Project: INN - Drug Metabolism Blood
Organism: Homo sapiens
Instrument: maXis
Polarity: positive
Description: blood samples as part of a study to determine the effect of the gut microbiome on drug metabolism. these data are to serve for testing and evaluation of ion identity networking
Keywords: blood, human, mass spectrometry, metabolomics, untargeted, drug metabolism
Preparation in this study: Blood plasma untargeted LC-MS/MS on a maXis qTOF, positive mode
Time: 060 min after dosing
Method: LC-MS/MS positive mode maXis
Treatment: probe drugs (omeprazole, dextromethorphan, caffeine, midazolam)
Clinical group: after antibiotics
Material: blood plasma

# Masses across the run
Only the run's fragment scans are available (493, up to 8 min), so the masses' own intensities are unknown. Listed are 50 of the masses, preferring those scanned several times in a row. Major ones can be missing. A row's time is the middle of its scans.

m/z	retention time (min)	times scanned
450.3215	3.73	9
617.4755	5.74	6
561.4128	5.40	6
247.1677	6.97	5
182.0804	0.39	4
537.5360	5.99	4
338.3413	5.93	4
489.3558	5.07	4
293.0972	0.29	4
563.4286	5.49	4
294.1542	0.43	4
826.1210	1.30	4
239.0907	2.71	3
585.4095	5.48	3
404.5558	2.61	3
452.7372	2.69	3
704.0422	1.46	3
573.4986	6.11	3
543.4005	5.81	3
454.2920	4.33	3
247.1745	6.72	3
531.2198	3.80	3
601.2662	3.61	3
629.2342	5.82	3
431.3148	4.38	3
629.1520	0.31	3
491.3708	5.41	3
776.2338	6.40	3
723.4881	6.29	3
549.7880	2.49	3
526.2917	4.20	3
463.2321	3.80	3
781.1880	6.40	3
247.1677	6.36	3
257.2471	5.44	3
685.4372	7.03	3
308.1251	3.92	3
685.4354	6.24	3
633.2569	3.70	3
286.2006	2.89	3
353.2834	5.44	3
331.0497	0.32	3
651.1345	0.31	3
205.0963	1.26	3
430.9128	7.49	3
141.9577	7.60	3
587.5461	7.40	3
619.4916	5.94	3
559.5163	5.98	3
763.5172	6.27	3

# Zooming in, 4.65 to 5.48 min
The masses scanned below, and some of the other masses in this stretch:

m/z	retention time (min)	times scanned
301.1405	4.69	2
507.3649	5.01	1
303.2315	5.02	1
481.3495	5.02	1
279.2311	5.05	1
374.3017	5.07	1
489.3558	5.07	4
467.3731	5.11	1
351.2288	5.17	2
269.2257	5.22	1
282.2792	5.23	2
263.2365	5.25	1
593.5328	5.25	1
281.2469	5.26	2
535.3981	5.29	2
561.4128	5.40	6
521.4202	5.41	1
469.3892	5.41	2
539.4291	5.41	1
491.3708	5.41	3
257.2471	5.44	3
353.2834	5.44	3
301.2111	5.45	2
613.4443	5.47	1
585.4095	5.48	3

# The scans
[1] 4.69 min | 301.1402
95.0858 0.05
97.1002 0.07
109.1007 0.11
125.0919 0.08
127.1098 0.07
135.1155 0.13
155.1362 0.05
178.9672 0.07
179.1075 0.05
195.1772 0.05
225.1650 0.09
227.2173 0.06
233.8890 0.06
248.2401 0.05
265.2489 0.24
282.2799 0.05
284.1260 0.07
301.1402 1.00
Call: Tentative composition C16H22NaO4+. A better scan would help confirm this.

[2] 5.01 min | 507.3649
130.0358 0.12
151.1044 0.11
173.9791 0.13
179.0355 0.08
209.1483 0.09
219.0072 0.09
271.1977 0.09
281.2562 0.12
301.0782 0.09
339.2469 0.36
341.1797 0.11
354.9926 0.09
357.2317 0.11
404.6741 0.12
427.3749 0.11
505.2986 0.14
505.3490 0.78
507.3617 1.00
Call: Tentative composition C28H52NaO6+. A better scan would help confirm this.

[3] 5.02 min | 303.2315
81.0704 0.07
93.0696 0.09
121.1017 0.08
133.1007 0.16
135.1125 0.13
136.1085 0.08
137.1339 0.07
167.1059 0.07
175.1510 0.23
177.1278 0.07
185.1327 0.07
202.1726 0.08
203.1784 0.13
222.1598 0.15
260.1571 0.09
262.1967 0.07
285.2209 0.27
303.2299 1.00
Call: Composition C20H31O2+; not identified further.
Fragment ions: 303.2299 C20H31O2+ precursor; 285.2209 C20H29O+ (loss of H2O); 203.1784 C15H23+; 185.1327 C14H17+; 177.1278 C12H17O+; 167.1059 C10H15O2+; 137.1339 C10H17+; 133.1007 C10H13+; 121.1017 C9H13+; 93.0696 C7H9+; 81.0704 C6H9+

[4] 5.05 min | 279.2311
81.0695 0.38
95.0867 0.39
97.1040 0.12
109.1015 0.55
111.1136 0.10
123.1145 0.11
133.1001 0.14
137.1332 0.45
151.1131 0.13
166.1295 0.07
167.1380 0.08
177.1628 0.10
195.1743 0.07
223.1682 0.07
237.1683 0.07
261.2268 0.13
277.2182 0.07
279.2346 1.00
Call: Composition C18H31O2+; not identified further.
Fragment ions: 279.2346 C18H31O2+ precursor; 223.1682 C14H23O2+ (loss of C4H8); 195.1743 C13H23O+ (loss of C5H8O); 177.1628 C13H21+; 151.1131 C10H15O+; 137.1332 C10H17+; 133.1001 C10H13+; 109.1015 C8H13+; 95.0867 C7H11+; 81.0695 C6H9+

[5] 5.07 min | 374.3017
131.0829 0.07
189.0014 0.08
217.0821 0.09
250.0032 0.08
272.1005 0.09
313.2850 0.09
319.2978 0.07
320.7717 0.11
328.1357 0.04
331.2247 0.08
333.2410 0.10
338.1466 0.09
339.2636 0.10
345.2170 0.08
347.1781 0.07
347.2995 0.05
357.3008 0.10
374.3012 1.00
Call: Tentative composition C22H41NNaO2+. Another ion of the same compound would help confirm this.

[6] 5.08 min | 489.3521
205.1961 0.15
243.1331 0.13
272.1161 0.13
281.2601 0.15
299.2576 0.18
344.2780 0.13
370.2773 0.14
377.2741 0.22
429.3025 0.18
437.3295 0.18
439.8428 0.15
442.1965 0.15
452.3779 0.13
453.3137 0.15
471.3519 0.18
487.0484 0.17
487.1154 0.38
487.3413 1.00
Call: Tentative composition C30H49O5+. A better scan would help confirm this.

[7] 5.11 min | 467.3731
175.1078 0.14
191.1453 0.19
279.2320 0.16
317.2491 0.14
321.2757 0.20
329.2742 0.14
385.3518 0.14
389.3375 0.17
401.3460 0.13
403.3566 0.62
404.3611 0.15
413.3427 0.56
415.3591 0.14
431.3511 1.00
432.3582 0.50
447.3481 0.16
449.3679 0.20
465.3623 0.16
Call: Tentative composition C28H51O5+.
Possible structures for C28H50O5 [M+H]+ (probability): CC(C)C(C)CCC(C)C1CC(O)C2C3C(O)C(O)C4(O)CC(O)CCC4(C)C3CCC12C 7%; CC(C)C(C)CCC(C)C1CCC2C3CC(O)C4(O)CC(O)CC(O)C4(C)C3C(O)CC12C 4%; something else 89%
Fragment ions: 449.3679 C28H49O4+ (loss of H2O); 431.3511 C28H47O3+ (loss of 2 H2O); 413.3427 C28H45O2+ (loss of 3 H2O); 403.3566 C27H47O2+ (loss of CH2O2 + H2O); 401.3460 C27H45O2+; 389.3375 C26H45O2+ (loss of C2H6O3); 321.2757 C21H37O2+; 279.2320 C18H31O2+; 191.1453 C13H19O+

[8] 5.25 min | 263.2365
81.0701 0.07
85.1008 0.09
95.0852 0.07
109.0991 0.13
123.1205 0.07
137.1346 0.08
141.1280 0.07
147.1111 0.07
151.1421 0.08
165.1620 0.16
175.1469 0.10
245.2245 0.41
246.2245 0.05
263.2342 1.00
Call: Composition C18H31O+; not identified further.
Fragment ions: 263.2342 C18H31O+ precursor; 245.2245 C18H29+ (loss of H2O); 175.1469 C13H19+ (loss of C5H12O); 165.1620 C12H21+ (loss of C6H10O); 141.1280 C9H17O+; 95.0852 C7H11+; 85.1008 C6H13+; 81.0701 C6H9+

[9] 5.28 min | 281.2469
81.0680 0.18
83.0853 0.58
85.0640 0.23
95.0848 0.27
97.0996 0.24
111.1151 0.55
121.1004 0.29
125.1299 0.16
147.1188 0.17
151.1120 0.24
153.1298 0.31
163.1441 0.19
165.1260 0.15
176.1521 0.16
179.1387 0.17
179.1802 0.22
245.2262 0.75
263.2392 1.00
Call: Composition C18H33O2+; not identified further.
Fragment ions: 263.2392 C18H31O+ (loss of H2O); 245.2262 C18H29+ (loss of 2 H2O); 179.1802 C13H23+; 165.1260 C11H17O+; 151.1120 C10H15O+; 121.1004 C9H13+; 111.1151 C8H15+; 97.0996 C7H13+; 95.0848 C7H11+; 85.0640 C5H9O+; 83.0853 C6H11+; 81.0680 C6H9+

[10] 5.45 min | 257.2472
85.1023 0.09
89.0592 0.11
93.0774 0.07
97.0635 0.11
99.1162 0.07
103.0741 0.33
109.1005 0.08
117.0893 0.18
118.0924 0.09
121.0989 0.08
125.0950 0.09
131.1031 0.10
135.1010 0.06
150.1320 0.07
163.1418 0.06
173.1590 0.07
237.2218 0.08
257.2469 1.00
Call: Composition C16H33O2+; not identified further.
Possible structures for C16H32O2 [M+H]+ (probability): Methyl pentadecanoate, CCCCCCCCCCCCCCC(=O)OC 46%; Palmitic acid, CCCCCCCCCCCCCCCC(=O)O 4%; something else 50%
Fragment ions: 257.2469 C16H33O2+ precursor; 125.0950 C8H13O+; 117.0893 C6H13O2+; 109.1005 C8H13+; 103.0741 C5H11O2+; 99.1162 C7H15+; 97.0635 C6H9O+; 85.1023 C6H13+

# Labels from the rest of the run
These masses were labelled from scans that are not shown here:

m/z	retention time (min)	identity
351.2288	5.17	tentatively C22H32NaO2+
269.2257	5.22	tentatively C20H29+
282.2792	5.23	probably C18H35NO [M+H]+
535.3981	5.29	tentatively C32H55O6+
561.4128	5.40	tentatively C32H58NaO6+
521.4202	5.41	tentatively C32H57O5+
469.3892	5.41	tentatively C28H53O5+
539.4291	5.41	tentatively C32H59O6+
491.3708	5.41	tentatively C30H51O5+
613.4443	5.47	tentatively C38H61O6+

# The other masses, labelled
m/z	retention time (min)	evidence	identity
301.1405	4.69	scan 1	tentatively C16H22NaO4+
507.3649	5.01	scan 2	tentatively C28H52NaO6+
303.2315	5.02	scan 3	C20H31O2+
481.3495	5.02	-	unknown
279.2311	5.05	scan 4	C18H31O2+
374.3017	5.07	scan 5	tentatively C22H41NNaO2+
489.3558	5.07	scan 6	tentatively C30H49O5+
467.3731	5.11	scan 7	tentatively C28H51O5+
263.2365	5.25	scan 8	C18H31O+
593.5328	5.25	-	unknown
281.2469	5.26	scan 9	C18H33O2+
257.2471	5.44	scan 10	C16H33O2+
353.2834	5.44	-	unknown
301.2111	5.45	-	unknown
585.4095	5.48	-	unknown